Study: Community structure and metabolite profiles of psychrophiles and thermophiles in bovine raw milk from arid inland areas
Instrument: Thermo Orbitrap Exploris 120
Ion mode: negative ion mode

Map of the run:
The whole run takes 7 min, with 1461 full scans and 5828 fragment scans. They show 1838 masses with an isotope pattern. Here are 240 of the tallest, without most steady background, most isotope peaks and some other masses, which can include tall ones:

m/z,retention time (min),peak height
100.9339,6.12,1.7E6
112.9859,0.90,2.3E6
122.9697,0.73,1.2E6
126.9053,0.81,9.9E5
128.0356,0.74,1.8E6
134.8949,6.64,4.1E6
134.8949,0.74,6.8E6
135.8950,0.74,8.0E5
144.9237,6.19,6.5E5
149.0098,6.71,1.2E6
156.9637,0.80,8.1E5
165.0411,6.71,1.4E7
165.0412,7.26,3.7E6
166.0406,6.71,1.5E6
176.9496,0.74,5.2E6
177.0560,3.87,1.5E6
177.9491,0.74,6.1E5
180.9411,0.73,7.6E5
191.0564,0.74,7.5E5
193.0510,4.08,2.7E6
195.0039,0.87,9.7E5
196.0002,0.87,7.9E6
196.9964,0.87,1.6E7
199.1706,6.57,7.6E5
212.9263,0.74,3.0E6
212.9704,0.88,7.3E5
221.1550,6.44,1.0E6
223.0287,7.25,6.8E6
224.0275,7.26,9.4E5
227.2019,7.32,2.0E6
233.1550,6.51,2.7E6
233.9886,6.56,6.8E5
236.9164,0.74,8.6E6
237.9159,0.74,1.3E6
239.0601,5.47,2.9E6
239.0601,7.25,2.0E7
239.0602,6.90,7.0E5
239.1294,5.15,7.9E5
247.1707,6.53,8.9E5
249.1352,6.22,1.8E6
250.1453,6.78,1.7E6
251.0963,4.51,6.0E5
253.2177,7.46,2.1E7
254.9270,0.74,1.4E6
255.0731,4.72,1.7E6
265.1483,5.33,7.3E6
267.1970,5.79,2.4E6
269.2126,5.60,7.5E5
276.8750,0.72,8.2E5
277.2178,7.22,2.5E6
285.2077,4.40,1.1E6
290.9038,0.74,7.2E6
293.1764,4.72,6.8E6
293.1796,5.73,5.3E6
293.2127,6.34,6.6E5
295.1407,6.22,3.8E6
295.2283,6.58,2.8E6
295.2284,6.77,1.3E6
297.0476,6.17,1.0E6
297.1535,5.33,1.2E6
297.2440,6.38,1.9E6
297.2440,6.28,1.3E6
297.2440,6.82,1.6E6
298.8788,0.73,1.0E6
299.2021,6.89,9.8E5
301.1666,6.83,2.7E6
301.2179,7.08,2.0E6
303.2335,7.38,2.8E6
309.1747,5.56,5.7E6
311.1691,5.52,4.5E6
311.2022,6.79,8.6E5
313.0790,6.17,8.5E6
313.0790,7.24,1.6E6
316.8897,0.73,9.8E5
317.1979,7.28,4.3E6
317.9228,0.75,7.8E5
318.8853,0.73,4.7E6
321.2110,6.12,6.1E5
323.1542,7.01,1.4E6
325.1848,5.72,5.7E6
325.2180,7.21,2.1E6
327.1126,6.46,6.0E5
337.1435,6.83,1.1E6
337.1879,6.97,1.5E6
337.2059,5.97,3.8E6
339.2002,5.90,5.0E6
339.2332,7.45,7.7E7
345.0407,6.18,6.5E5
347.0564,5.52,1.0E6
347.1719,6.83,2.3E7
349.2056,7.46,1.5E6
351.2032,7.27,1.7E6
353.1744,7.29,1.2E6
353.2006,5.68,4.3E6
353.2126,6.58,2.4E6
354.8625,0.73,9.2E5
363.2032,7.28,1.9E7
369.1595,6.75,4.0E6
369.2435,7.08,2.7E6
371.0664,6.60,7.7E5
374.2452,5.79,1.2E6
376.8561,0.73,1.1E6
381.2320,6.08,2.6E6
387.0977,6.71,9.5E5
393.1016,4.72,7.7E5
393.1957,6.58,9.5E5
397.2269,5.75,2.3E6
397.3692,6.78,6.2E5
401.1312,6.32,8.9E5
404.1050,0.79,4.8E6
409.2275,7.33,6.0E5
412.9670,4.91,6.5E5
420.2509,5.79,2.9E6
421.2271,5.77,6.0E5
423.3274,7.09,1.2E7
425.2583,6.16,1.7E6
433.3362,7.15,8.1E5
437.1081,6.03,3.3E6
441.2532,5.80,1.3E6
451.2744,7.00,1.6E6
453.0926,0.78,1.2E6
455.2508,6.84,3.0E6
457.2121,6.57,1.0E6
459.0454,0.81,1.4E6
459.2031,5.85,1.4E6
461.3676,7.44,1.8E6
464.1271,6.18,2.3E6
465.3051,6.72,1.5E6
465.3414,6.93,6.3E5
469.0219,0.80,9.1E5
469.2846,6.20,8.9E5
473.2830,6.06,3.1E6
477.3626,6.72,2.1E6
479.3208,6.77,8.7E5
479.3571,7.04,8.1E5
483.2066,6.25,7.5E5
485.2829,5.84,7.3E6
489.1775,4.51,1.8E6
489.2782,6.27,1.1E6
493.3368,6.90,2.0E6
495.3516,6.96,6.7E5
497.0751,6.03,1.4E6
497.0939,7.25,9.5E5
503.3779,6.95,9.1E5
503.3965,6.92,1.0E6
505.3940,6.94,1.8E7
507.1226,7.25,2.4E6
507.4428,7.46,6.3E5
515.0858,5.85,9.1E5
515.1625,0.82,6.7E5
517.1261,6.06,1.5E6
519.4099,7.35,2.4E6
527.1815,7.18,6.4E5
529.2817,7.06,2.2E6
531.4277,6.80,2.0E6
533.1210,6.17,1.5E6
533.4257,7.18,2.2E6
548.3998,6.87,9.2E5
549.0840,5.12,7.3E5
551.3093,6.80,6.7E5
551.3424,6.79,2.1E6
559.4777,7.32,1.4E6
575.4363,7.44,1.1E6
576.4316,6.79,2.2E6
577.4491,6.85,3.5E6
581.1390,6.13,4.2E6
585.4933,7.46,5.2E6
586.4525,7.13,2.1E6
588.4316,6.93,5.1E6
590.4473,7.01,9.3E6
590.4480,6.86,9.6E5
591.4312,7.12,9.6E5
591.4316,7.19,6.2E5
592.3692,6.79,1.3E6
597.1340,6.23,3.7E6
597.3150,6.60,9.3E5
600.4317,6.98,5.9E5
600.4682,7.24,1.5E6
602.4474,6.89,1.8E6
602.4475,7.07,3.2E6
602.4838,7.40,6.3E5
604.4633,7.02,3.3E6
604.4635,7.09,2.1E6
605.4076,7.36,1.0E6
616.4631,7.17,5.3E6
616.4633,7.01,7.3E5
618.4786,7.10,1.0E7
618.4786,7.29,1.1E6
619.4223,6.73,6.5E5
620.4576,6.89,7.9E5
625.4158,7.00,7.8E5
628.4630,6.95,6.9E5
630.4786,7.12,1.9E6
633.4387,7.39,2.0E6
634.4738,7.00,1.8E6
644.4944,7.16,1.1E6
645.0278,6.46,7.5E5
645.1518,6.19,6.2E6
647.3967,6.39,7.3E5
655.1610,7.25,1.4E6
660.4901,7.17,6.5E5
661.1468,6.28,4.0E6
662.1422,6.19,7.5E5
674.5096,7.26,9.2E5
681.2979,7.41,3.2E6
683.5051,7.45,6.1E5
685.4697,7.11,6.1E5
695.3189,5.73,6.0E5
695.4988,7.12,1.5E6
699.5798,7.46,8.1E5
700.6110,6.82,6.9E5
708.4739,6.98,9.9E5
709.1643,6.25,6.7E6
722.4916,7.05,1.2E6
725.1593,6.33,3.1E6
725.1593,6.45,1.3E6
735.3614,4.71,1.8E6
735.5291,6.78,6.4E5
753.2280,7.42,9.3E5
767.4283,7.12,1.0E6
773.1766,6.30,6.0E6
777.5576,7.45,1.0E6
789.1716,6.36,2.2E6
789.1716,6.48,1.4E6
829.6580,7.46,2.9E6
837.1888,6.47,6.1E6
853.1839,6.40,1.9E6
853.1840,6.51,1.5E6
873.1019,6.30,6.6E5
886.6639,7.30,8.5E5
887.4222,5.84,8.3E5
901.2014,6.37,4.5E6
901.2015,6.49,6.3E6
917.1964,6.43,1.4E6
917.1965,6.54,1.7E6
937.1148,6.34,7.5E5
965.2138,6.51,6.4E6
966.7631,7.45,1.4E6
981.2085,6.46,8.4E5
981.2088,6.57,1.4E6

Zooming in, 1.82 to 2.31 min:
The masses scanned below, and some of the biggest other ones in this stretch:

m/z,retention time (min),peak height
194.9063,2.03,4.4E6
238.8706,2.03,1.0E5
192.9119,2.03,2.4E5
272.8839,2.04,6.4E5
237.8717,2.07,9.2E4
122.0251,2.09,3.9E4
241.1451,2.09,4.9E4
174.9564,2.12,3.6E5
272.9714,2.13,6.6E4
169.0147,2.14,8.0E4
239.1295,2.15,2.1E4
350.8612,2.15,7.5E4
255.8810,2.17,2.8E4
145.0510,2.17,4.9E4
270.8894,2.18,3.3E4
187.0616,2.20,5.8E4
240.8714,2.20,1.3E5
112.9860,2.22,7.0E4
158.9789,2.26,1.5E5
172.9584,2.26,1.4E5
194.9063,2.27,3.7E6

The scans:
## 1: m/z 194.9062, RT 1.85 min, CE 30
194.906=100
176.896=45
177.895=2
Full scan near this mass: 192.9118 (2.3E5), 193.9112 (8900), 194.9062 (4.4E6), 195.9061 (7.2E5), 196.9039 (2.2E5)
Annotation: Reads as inorganic or metal-containing ion.

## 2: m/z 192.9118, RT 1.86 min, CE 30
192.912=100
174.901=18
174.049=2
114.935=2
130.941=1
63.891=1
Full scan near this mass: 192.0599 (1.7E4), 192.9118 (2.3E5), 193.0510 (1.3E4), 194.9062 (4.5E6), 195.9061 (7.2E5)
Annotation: Reads as inorganic or metal-containing ion.

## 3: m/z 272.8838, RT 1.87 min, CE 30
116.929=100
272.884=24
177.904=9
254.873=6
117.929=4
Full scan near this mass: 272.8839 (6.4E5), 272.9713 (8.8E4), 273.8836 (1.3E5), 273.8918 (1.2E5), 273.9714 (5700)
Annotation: Reads as inorganic or metal-containing ion.

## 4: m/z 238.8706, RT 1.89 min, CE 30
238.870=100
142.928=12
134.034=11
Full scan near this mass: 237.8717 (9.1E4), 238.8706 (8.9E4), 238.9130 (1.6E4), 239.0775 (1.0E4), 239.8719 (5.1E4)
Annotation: Reads as inorganic or metal-containing ion. A better scan would help confirm this.

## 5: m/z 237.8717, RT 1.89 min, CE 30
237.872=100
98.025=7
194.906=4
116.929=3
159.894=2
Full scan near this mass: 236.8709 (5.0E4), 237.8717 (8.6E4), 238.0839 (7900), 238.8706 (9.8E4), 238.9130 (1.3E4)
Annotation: Reads as inorganic or metal-containing ion.

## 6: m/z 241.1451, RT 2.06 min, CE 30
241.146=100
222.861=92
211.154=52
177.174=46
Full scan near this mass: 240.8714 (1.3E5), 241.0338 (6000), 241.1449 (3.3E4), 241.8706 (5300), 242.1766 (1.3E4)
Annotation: Ion formula probably C13H21O4-. The spectrum may be mixed.

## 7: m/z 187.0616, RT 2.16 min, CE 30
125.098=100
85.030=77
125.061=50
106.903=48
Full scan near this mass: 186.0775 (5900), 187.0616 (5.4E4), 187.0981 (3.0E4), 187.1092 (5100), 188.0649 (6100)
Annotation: Ion formula probably C8H11O5-.

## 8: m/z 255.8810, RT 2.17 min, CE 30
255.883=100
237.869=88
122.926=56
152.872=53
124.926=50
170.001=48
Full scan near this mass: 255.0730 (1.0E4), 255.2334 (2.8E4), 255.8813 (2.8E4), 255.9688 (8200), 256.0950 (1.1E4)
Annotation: Reads as inorganic or metal-containing ion. The spectrum may be mixed.

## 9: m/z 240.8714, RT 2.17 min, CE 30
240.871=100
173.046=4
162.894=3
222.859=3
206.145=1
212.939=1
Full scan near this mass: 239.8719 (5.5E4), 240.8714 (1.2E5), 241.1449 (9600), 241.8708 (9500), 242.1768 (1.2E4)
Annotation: Reads as inorganic or metal-containing ion.

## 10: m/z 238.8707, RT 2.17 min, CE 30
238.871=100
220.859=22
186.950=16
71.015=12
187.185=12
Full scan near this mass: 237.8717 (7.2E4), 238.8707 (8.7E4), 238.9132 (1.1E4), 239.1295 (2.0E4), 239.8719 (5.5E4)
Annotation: Reads as inorganic or metal-containing ion. A better scan would help confirm this.

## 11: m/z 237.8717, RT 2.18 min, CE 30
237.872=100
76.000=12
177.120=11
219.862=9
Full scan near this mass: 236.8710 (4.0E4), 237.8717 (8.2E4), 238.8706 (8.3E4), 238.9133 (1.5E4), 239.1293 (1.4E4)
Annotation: Reads as inorganic or metal-containing ion. A better scan would help confirm this.

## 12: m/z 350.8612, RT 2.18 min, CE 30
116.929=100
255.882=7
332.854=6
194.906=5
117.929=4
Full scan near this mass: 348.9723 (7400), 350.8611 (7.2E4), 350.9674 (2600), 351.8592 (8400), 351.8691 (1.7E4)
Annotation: Reads as inorganic or metal-containing ion.

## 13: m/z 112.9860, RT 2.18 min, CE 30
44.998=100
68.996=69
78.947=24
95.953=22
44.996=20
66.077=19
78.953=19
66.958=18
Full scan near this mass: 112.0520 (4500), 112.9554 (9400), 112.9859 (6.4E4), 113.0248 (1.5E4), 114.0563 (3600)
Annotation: Ion formula C2F3O2-; adduct and structure open. A better scan would help confirm this. Some main peaks are unassigned, so the spectrum may be mixed.

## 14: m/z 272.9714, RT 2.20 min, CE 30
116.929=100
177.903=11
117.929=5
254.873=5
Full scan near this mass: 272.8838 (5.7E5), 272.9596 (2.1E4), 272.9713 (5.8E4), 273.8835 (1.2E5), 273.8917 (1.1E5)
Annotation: Reads as inorganic or metal-containing ion. The spectrum may be mixed.

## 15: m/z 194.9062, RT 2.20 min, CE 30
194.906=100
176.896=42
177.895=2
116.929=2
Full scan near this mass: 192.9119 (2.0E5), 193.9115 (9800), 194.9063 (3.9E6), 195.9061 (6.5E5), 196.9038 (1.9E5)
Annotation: Reads as inorganic or metal-containing ion.

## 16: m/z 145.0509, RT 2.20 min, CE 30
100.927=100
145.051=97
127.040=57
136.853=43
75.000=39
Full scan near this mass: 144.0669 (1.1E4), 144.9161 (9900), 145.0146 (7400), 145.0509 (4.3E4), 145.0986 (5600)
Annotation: Ion formula C6H9O4-; adduct and structure open. Some main peaks are unassigned, so the spectrum may be mixed.

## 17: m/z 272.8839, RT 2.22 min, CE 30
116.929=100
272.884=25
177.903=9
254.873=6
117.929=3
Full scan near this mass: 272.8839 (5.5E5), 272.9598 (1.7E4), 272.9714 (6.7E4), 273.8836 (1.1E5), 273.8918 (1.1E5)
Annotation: Reads as inorganic or metal-containing ion.

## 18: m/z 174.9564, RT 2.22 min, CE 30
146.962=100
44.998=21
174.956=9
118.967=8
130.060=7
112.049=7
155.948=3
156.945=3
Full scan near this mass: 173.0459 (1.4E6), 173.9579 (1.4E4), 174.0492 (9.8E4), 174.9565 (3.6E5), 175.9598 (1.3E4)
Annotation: Reads as inorganic or metal-containing ion. A better scan would help confirm this.

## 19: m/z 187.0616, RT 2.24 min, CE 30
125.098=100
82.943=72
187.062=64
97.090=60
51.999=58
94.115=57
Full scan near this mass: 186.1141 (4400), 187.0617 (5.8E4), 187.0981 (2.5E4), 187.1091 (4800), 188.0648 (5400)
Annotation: Ion formula probably C8H11O5-. Some main peaks are unassigned, so the spectrum may be mixed.

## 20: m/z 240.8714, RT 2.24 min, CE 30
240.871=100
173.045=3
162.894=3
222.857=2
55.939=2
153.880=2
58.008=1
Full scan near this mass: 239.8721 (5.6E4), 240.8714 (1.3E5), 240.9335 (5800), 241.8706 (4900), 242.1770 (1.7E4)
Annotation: Reads as inorganic or metal-containing ion. A better scan would help confirm this.

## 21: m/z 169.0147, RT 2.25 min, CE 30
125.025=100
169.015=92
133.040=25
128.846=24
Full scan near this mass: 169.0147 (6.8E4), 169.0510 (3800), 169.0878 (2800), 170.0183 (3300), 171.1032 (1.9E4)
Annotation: Likely formula C7H6O5 ([M-H]-, ion C7H5O5-).
Peak assignments:
169.015 precursor
125.025 C6H5O3-

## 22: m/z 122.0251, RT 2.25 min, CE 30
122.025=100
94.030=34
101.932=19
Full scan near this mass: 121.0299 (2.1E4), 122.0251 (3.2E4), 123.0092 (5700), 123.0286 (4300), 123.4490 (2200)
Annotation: Likely formula C6H5NO2 ([M-H]-, ion C6H4NO2-). A better scan would help confirm this.
Ranked candidates for C6H5NO2 [M-H]-:
5-iminocyclohex-3-ene-1,2-dione, N=C1C=CC(=O)C(=O)C1, p=14%
5-hydroxypyridine-2-carbaldehyde, O=Cc1ccc(O)cn1, p=3%
other, p=83%
Peak assignments:
122.025 precursor
94.030 C5H4NO-

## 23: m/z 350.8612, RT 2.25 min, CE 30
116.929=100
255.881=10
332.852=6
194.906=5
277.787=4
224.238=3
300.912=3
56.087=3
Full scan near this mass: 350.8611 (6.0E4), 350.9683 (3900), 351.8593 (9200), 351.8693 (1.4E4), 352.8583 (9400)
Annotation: Reads as inorganic or metal-containing ion.

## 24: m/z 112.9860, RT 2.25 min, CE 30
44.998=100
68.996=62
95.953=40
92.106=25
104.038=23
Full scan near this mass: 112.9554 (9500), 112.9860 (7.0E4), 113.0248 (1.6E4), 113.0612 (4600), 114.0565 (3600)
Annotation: Likely formula C2HF3O2 ([M-H]-, ion C2F3O2-). Some main peaks are unassigned, so the spectrum may be mixed.

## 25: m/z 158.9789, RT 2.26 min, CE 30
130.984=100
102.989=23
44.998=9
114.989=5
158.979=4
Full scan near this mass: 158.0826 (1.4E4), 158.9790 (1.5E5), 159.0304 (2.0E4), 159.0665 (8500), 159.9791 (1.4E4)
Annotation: Reads as magnesium adduct ion (MgC3H3O6-).

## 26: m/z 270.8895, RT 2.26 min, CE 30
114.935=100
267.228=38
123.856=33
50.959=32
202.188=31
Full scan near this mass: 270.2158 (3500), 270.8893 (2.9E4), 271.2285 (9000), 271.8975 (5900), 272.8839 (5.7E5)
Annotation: Reads as inorganic or metal-containing ion.

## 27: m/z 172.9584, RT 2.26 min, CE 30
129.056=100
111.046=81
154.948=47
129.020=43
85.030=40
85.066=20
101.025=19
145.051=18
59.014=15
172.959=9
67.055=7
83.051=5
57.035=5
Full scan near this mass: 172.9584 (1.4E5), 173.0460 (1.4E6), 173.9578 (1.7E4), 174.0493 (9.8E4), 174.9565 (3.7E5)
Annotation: Precursor loses H2O to 154.948. No confident formula. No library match. The spectrum may be mixed.

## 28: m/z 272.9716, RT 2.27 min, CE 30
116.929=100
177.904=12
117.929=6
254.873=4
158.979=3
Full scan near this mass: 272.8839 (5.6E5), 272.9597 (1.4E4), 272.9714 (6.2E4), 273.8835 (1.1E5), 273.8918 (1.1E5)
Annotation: Reads as inorganic or metal-containing ion. The spectrum may be mixed.

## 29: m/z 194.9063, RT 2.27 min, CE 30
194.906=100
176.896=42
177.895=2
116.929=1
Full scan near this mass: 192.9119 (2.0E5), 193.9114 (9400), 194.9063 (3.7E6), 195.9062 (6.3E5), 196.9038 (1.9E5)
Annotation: Reads as inorganic or metal-containing ion.

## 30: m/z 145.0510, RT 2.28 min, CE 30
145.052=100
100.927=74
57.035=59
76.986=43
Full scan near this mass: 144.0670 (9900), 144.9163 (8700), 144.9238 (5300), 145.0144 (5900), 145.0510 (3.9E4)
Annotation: Ion formula C6H9O4-; adduct and structure open.

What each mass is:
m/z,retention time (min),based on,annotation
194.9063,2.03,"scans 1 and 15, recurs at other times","probably an inorganic or metal-containing ion (perhaps background, or a peak's tail)"
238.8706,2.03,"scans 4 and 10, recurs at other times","probably an inorganic or metal-containing ion (perhaps background, or a peak's tail)"
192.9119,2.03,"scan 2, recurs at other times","probably an inorganic or metal-containing ion (perhaps background, or a peak's tail)"
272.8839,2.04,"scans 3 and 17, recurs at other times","probably an inorganic or metal-containing ion (perhaps background, or a peak's tail)"
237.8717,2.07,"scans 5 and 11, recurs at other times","probably an inorganic or metal-containing ion (perhaps background, or a peak's tail)"
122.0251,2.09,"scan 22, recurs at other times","probably C6H5NO2 [M-H]- (perhaps background, or a peak's tail)"
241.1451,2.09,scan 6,tentatively C13H21O4- (the spectrum may be mixed)
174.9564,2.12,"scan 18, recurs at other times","probably an inorganic or metal-containing ion (perhaps background, or a peak's tail)"
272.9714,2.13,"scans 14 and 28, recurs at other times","probably an inorganic or metal-containing ion (perhaps background, or a peak's tail)"
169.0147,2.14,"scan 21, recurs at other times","probably C7H6O5 [M-H]- (perhaps background, or a peak's tail)"
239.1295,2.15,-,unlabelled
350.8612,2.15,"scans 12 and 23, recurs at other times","probably an inorganic or metal-containing ion (perhaps background, or a peak's tail)"
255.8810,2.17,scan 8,probably an inorganic or metal-containing ion
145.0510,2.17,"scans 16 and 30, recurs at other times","probably C6H9O4- (the spectrum may be mixed) (perhaps background, or a peak's tail)"
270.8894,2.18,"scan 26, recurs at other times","probably an inorganic or metal-containing ion (perhaps background, or a peak's tail)"
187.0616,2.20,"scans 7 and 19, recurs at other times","tentatively C8H11O5- (perhaps background, or a peak's tail)"
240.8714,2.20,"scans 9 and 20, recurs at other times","probably an inorganic or metal-containing ion (perhaps background, or a peak's tail)"
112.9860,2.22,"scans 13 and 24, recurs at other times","probably C2HF3O2 [M-H]- (the spectrum may be mixed) (perhaps background, or a peak's tail)"
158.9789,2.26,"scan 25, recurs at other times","probably a magnesium adduct ion (perhaps background, or a peak's tail)"
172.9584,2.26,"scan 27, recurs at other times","unlabelled (perhaps background, or a peak's tail)"
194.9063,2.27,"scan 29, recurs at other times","probably an inorganic or metal-containing ion (perhaps background, or a peak's tail)"